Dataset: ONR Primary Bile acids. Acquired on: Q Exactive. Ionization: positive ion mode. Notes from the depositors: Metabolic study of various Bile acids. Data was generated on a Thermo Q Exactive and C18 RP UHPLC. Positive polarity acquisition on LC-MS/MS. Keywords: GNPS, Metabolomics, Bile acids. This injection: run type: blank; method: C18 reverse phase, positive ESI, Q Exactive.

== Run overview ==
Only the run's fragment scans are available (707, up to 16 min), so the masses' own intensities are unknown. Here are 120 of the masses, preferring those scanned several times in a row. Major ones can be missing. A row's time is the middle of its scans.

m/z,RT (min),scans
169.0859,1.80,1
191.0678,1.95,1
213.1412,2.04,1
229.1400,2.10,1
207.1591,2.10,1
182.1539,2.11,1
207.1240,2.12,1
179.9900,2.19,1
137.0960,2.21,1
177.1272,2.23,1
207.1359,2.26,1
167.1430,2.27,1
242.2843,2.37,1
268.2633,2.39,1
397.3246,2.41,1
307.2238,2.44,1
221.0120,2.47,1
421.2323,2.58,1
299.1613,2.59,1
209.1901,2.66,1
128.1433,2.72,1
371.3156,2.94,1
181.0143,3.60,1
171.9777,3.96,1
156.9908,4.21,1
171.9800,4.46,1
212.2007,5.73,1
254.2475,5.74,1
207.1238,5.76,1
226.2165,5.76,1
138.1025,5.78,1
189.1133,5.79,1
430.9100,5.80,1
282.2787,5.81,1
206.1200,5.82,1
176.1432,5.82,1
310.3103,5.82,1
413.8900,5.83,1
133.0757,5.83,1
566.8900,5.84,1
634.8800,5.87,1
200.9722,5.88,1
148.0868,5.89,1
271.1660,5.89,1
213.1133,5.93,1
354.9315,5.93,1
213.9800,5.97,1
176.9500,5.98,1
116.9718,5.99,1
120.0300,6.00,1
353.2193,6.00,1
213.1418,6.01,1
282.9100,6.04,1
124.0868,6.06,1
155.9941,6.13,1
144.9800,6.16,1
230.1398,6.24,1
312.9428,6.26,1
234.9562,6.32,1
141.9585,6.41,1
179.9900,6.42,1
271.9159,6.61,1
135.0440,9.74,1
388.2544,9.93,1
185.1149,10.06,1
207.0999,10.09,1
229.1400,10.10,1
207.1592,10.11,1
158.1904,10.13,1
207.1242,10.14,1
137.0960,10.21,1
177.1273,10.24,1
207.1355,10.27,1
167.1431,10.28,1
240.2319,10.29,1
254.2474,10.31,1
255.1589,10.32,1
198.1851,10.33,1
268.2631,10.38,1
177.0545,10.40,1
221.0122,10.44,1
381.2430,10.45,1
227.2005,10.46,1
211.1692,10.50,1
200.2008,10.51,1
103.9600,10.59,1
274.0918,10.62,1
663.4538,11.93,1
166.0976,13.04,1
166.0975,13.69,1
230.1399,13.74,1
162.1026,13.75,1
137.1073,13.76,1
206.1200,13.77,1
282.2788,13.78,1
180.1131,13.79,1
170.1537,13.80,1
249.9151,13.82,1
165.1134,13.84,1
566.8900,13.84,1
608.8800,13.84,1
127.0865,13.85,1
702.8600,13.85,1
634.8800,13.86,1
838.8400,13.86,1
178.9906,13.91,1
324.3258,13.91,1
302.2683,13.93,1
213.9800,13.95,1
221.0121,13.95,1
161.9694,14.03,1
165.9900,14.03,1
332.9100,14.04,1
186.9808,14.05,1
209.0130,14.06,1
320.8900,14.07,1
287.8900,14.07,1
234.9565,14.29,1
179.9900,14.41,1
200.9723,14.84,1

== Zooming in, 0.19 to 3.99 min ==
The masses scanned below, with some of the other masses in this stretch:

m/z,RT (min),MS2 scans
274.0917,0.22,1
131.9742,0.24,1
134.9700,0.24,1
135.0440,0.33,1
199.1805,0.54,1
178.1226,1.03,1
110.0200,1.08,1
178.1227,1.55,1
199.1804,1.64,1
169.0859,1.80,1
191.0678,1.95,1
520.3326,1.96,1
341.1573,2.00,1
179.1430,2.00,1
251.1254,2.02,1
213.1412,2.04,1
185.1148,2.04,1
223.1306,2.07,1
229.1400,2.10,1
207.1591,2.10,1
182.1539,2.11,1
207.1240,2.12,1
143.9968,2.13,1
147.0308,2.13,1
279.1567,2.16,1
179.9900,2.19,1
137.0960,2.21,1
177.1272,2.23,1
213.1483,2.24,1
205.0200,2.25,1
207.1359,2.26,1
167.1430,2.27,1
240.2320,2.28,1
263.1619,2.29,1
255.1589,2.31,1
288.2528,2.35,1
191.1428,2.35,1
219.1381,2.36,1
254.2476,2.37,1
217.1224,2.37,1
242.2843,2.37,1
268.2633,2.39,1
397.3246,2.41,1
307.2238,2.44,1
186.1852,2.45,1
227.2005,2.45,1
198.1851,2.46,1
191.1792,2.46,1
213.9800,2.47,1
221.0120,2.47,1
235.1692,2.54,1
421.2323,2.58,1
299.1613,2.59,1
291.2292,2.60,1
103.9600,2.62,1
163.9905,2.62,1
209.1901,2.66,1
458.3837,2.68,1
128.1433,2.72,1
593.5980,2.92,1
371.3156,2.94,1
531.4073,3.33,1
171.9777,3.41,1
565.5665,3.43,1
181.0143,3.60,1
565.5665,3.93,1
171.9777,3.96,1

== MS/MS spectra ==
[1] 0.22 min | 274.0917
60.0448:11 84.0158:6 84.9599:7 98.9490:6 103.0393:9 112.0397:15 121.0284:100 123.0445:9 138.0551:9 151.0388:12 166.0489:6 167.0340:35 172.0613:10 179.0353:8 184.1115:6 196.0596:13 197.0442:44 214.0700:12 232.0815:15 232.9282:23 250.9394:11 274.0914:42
Composition C11H16NO7+; not identified further. Class: Organooxygen compounds.
Peak formulas, by exact mass:
- m/z 274.0914 C11H16NO7+ precursor
- m/z 232.0815 C9H14NO6+
- m/z 197.0442 C9H9O5+
- m/z 196.0596 C9H10NO4+
- m/z 172.0613 C7H10NO4+
- m/z 167.0340 C8H7O4+
- m/z 166.0489 C8H8NO3+
- m/z 151.0388 C8H7O3+
- m/z 138.0551 C7H8NO2+
- m/z 123.0445 C7H7O2+
- m/z 121.0284 C7H5O2+
- m/z 112.0397 C5H6NO2+
- m/z 103.0393 C4H7O3+
- m/z 60.0448 C2H6NO+

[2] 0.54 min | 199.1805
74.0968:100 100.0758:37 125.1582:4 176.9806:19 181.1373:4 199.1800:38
C11H23N2O+; most likely C11H22N2O as [M+H]+. No structure assigned. Class: Organic carbonic acids and derivatives.
Peak formulas, by exact mass:
- m/z 199.1800 C11H23N2O+ precursor
- m/z 100.0758 C5H10NO+
- m/z 74.0968 C4H12N+
Chance of each structure for C11H22N2O [M+H]+:
- 3-cyclohexyl-1,1-diethylurea, CCN(CC)C(=O)NC1CCCCC1: 11%
- something else: 89%

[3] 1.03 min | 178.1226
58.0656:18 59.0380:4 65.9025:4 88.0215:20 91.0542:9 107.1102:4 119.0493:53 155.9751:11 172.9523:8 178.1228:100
Composition C11H16NO+; not identified further.
Peak formulas, by exact mass:
- m/z 178.1228 C11H16NO+ precursor
- m/z 119.0493 C8H7O+
- m/z 91.0542 C7H7+
- m/z 58.0656 C3H8N+
Chance of each structure for C11H16NO [M]+:
- trimethyl(phenacyl)azanium, C[N+](C)(C)CC(=O)c1ccccc1: 23%
- (3-formylphenyl)methyl-trimethylazanium, C[N+](C)(C)Cc1cccc(C=O)c1: 18%
- (2-formylphenyl)methyl-trimethylazanium, C[N+](C)(C)Cc1ccccc1C=O: 17%
- (4-formylphenyl)methyl-trimethylazanium, C[N+](C)(C)Cc1ccc(C=O)cc1: 4%
- something else: 38%

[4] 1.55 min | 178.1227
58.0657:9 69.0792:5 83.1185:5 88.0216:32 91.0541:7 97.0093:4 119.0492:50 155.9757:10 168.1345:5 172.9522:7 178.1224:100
Composition C11H16NO+; not identified further.
Peak formulas, by exact mass:
- m/z 178.1224 C11H16NO+ precursor
- m/z 119.0492 C8H7O+
- m/z 91.0541 C7H7+
- m/z 58.0657 C3H8N+
Chance of each structure for C11H16NO [M]+:
- trimethyl(phenacyl)azanium, C[N+](C)(C)CC(=O)c1ccccc1: 23%
- (3-formylphenyl)methyl-trimethylazanium, C[N+](C)(C)Cc1cccc(C=O)c1: 18%
- (2-formylphenyl)methyl-trimethylazanium, C[N+](C)(C)Cc1ccccc1C=O: 17%
- (4-formylphenyl)methyl-trimethylazanium, C[N+](C)(C)Cc1ccc(C=O)cc1: 4%
- something else: 38%

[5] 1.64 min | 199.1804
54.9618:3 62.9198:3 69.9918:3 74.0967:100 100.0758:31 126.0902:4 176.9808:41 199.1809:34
C11H23N2O+; most likely C11H22N2O as [M+H]+. No structure assigned. Class: Organic carbonic acids and derivatives.
Peak formulas, by exact mass:
- m/z 199.1809 C11H23N2O+ precursor
- m/z 100.0758 C5H10NO+
- m/z 74.0967 C4H12N+
Chance of each structure for C11H22N2O [M+H]+:
- 3-cyclohexyl-1,1-diethylurea, CCN(CC)C(=O)NC1CCCCC1: 11%
- something else: 89%

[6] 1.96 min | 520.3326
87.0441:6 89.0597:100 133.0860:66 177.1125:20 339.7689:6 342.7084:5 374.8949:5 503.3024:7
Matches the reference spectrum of undecaethylene glycol. Formula C22H46O12, ion [M+NH4]+, structure OCCOCCOCCOCCOCCOCCOCCOCCOCCOCCOCCO. Compound class: Organic oxygen compounds > Organooxygen compounds.
Peak formulas, by exact mass:
- m/z 177.1125 C8H17O4+
- m/z 133.0860 C6H13O3+
- m/z 89.0597 C4H9O2+
- m/z 87.0441 C4H7O2+

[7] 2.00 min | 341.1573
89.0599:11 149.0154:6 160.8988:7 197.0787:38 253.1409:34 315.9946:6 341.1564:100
Tentative composition C15H26NaO7+.
Peak formulas, by exact mass:
- m/z 341.1564 C15H26NaO7+ precursor
- m/z 253.1409 C12H22NaO4+
- m/z 197.0787 C8H14NaO4+
- m/z 89.0599 C4H9O2+

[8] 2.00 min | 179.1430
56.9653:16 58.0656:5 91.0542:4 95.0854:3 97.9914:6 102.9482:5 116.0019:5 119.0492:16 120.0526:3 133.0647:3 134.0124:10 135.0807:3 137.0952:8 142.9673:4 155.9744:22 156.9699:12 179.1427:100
Tentative composition C12H19O+. The call may need more than this one scan.

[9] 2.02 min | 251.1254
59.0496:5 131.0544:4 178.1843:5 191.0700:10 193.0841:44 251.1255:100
Composition C12H20NaO4+; not identified further.
Peak formulas, by exact mass:
- m/z 251.1255 C12H20NaO4+ precursor
- m/z 193.0841 C9H14NaO3+
- m/z 59.0496 C3H7O+

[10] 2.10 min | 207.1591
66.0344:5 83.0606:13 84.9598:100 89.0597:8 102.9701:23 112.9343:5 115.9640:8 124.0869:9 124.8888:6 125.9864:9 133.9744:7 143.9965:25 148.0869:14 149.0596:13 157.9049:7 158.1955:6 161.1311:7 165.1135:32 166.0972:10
Tentative composition C10H23O4+. The call may need more than this one scan. Much of the strong signal is not assigned to this ion.

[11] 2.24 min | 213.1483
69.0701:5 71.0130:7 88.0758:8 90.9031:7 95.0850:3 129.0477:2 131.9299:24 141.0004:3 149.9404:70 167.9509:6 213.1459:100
Reads as inorganic or metal-containing ion.

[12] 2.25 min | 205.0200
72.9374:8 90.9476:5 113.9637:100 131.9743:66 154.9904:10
Reads as inorganic or metal-containing ion.

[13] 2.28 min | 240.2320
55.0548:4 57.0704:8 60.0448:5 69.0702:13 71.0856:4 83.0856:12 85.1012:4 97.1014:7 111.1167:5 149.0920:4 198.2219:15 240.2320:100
Composition C15H30NO+; not identified further.
Peak formulas, by exact mass:
- m/z 240.2320 C15H30NO+ precursor
- m/z 198.2219 C13H28N+
- m/z 111.1167 C8H15+
- m/z 97.1014 C7H13+
- m/z 85.1012 C6H13+
- m/z 83.0856 C6H11+
- m/z 71.0856 C5H11+
- m/z 69.0702 C5H9+
- m/z 60.0448 C2H6NO+
- m/z 57.0704 C4H9+
- m/z 55.0548 C4H7+

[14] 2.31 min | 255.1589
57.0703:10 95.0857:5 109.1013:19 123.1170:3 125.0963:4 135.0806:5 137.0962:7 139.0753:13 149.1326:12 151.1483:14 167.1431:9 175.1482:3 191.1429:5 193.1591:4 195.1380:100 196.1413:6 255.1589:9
Composition C14H23O4+; not identified further.
Peak formulas, by exact mass:
- m/z 255.1589 C14H23O4+ precursor
- m/z 195.1380 C12H19O2+
- m/z 193.1591 C13H21O+
- m/z 191.1429 C13H19O+
- m/z 167.1431 C11H19O+
- m/z 151.1483 C11H19+
- m/z 149.1326 C11H17+
- m/z 139.0753 C8H11O2+
- m/z 137.0962 C9H13O+
- m/z 135.0806 C9H11O+
- m/z 125.0963 C8H13O+
- m/z 109.1013 C8H13+
- m/z 95.0857 C7H11+
- m/z 57.0703 C4H9+

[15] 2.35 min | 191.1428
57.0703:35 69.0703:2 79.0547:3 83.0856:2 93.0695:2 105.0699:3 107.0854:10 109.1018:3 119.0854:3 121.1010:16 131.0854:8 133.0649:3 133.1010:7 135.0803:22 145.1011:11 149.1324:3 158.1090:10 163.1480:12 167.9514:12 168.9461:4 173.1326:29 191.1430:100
Composition C13H19O+; not identified further.
Peak formulas, by exact mass:
- m/z 191.1430 C13H19O+ precursor
- m/z 173.1326 C13H17+
- m/z 163.1480 C12H19+
- m/z 158.1090 C12H14+•
- m/z 149.1324 C11H17+
- m/z 145.1011 C11H13+
- m/z 135.0803 C9H11O+
- m/z 133.1010 C10H13+
- m/z 133.0649 C9H9O+
- m/z 131.0854 C10H11+
- m/z 121.1010 C9H13+
- m/z 119.0854 C9H11+
- m/z 109.1018 C8H13+
- m/z 107.0854 C8H11+
- m/z 105.0699 C8H9+
- m/z 93.0695 C7H9+
- m/z 83.0856 C6H11+
- m/z 79.0547 C6H7+
- m/z 69.0703 C5H9+
- m/z 57.0703 C4H9+

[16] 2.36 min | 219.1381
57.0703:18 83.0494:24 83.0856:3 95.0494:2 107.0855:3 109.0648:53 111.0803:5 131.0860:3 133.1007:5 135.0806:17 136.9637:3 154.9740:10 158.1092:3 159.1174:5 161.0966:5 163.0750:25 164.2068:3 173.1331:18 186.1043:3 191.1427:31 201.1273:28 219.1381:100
Composition C14H19O2+; not identified further.
Peak formulas, by exact mass:
- m/z 219.1381 C14H19O2+ precursor
- m/z 201.1273 C14H17O+
- m/z 191.1427 C13H19O+
- m/z 173.1331 C13H17+
- m/z 163.0750 C10H11O2+
- m/z 161.0966 C11H13O+
- m/z 159.1174 C12H15+
- m/z 135.0806 C9H11O+
- m/z 133.1007 C10H13+
- m/z 131.0860 C10H11+
- m/z 111.0803 C7H11O+
- m/z 109.0648 C7H9O+
- m/z 107.0855 C8H11+
- m/z 95.0494 C6H7O+
- m/z 83.0856 C6H11+
- m/z 83.0494 C5H7O+
- m/z 57.0703 C4H9+

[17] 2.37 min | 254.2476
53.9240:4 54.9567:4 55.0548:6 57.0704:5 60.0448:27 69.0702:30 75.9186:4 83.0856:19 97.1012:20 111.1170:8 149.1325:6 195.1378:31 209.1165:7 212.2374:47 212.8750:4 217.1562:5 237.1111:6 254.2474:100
Composition C16H32NO+; not identified further.
Peak formulas, by exact mass:
- m/z 254.2474 C16H32NO+ precursor
- m/z 212.2374 C14H30N+
- m/z 111.1170 C8H15+
- m/z 97.1012 C7H13+
- m/z 83.0856 C6H11+
- m/z 69.0702 C5H9+
- m/z 60.0448 C2H6NO+
- m/z 57.0704 C4H9+
- m/z 55.0548 C4H7+
Chance of each structure:
- N-[(Z)-tetradec-9-enyl]acetamide, CCCCC=CCCCCCCCCNC(C)=O as [M+H]+: 9%
- N-(3-hydroxytetradecan-2-yl)acetamide, CCCCCCCCCCCC(O)C(C)NC(C)=O as [M+H-H2O]+: 9%
- something else: 82%

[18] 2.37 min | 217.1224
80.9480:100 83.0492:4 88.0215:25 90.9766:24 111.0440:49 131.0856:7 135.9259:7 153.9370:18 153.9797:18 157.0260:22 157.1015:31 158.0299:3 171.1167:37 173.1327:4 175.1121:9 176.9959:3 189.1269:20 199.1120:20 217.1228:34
C14H17O2+; most likely C14H16O2 as [M+H]+. No structure assigned.

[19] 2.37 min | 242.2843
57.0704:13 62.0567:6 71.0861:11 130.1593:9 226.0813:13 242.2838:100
Composition C16H36N+; not identified further. Class: Organonitrogen compounds.
Peak formulas, by exact mass:
- m/z 242.2838 C16H36N+ precursor
- m/z 130.1593 C8H20N+
- m/z 71.0861 C5H11+
- m/z 57.0704 C4H9+

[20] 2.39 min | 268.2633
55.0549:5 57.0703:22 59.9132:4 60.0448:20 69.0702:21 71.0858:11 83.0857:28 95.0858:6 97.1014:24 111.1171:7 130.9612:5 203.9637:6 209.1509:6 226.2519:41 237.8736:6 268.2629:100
C17H34NO+; most likely C17H33NO as [M+H]+. No structure assigned.
Peak formulas, by exact mass:
- m/z 268.2629 C17H34NO+ precursor
- m/z 111.1171 C8H15+
- m/z 97.1014 C7H13+
- m/z 95.0858 C7H11+
- m/z 83.0857 C6H11+
- m/z 71.0858 C5H11+
- m/z 69.0702 C5H9+
- m/z 60.0448 C2H6NO+
- m/z 57.0703 C4H9+
- m/z 55.0549 C4H7+
Chance of each structure for C17H33NO [M+H]+:
- N-[(E)-pentadec-2-enyl]acetamide, CCCCCCCCCCCCC=CCNC(C)=O: 26%
- something else: 74%

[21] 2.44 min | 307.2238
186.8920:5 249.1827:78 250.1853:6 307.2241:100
Tentative composition C17H32NaO3+.
Peak formulas, by exact mass:
- m/z 307.2241 C17H32NaO3+ precursor
- m/z 249.1827 C14H26NaO2+

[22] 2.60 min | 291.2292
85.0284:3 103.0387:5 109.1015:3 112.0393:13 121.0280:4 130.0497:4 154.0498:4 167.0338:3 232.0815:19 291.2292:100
Composition C17H32NaO2+; not identified further. This ion alone may not settle the call.

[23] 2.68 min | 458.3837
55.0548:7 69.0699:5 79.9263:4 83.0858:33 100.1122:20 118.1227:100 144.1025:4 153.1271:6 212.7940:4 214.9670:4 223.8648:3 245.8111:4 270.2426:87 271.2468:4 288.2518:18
C26H52NO5+; most likely C26H51NO5 as [M+H]+. No structure assigned. Class: Fatty Acyls.
Peak formulas, by exact mass:
- m/z 270.2426 C16H32NO2+
- m/z 153.1271 C10H17O+
- m/z 144.1025 C7H14NO2+
- m/z 118.1227 C6H16NO+
- m/z 100.1122 C6H14N+
- m/z 83.0858 C6H11+
- m/z 69.0699 C5H9+
- m/z 55.0548 C4H7+

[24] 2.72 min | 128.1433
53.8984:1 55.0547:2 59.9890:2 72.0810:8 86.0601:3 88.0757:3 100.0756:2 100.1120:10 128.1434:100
Composition C8H18N+; not identified further.
Peak formulas, by exact mass:
- m/z 128.1434 C8H18N+ precursor
- m/z 100.1120 C6H14N+
- m/z 72.0810 C4H10N+
- m/z 55.0547 C4H7+

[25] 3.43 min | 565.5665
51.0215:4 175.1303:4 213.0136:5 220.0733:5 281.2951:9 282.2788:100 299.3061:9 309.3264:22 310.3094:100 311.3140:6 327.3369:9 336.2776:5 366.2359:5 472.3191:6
C36H73N2O2+; most likely C36H72N2O2 as [M+H]+. No structure assigned. Class: Fatty Acyls.
Peak formulas, by exact mass:
- m/z 327.3369 C20H43N2O+
- m/z 310.3094 C20H40NO+
- m/z 309.3264 C20H41N2+
- m/z 299.3061 C18H39N2O+
- m/z 282.2788 C18H36NO+
- m/z 281.2951 C18H37N2+
Chance of each structure for C36H72N2O2 [M+H]+:
- N-[2-(hexadecanoylamino)ethyl]octadecanamide, CCCCCCCCCCCCCCCCCC(=O)NCCNC(=O)CCCCCCCCCCCCCCC: 51%
- something else: 49%

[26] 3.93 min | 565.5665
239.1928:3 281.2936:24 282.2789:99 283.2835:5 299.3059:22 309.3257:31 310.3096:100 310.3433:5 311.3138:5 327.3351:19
C36H73N2O2+; most likely C36H72N2O2 as [M+H]+. No structure assigned. Class: Fatty Acyls.
Peak formulas, by exact mass:
- m/z 310.3096 C20H40NO+
- m/z 309.3257 C20H41N2+
- m/z 299.3059 C18H39N2O+
- m/z 282.2789 C18H36NO+
Chance of each structure for C36H72N2O2 [M+H]+:
- N-[2-(hexadecanoylamino)ethyl]octadecanamide, CCCCCCCCCCCCCCCCCC(=O)NCCNC(=O)CCCCCCCCCCCCCCC: 51%
- something else: 49%

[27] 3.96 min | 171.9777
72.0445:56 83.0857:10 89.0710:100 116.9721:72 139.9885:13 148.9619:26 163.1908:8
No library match. Formula: undetermined.

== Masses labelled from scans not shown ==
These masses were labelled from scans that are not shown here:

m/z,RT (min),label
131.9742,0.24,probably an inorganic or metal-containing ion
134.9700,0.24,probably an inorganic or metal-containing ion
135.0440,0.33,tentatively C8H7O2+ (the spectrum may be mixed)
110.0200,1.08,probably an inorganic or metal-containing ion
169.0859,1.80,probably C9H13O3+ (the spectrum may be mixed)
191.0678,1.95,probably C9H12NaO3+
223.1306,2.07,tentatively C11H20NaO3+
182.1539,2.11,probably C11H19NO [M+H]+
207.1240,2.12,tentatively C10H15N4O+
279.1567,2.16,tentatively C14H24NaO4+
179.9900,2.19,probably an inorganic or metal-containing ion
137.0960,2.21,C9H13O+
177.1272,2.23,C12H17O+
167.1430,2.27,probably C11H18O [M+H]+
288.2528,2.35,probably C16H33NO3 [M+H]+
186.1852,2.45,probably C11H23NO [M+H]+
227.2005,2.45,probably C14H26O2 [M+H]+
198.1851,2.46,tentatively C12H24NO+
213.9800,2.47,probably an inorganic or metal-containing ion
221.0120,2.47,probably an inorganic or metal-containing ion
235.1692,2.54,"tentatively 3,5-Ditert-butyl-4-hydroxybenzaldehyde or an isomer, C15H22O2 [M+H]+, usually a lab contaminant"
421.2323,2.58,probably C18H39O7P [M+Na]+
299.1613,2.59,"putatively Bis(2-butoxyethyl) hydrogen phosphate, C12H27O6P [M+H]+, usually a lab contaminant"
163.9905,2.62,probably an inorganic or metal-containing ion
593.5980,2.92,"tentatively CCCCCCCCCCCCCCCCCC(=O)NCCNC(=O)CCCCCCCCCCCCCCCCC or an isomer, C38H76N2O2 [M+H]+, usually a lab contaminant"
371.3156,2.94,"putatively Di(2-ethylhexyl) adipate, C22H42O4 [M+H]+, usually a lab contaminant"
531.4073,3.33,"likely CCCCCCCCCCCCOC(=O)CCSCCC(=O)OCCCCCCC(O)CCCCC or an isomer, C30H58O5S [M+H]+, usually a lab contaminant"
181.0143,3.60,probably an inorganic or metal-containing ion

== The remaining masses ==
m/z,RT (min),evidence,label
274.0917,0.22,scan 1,C11H16NO7+
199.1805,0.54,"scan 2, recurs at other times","probably C11H22N2O [M+H]+ (perhaps background, or a peak's tail)"
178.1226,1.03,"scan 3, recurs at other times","C11H16NO+ (perhaps background, or a peak's tail)"
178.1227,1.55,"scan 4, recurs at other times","C11H16NO+ (perhaps background, or a peak's tail)"
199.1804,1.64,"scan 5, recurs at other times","probably C11H22N2O [M+H]+ (perhaps background, or a peak's tail)"
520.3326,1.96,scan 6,"putatively undecaethylene glycol, C22H46O12 [M+NH4]+, usually a lab contaminant"
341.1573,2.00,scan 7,tentatively C15H26NaO7+
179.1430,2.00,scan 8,tentatively C12H19O+
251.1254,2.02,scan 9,C12H20NaO4+
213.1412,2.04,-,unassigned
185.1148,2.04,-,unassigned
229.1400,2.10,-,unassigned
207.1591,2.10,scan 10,tentatively C10H23O4+ (the spectrum may be mixed)
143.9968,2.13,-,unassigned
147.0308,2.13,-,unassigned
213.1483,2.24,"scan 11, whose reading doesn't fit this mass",unassigned
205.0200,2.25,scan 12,probably an inorganic or metal-containing ion
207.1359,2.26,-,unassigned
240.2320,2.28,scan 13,C15H30NO+
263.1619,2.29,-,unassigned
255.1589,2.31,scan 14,C14H23O4+
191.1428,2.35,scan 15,C13H19O+
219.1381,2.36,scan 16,C14H19O2+
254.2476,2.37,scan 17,C16H32NO+
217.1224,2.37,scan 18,probably C14H16O2 [M+H]+
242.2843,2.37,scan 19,C16H36N+
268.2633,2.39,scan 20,probably C17H33NO [M+H]+
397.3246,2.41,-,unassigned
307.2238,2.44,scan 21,tentatively C17H32NaO3+
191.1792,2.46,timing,probably [M+H-2H2O]+ of the molecule that gives 227.2005 (C14H26O2)
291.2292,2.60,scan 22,probably C17H32NaO2+
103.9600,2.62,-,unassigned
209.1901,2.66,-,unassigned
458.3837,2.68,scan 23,probably C26H51NO5 [M+H]+
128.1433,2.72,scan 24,C8H18N+
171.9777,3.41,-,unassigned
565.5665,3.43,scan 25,probably C36H72N2O2 [M+H]+
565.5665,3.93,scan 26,probably C36H72N2O2 [M+H]+
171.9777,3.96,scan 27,unassigned

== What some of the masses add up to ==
- At 2.45 min, 2 masses probably come from one molecule, C14H26O2: 227.2005 [M+H]+ and 191.1792 [M+H-2H2O]+.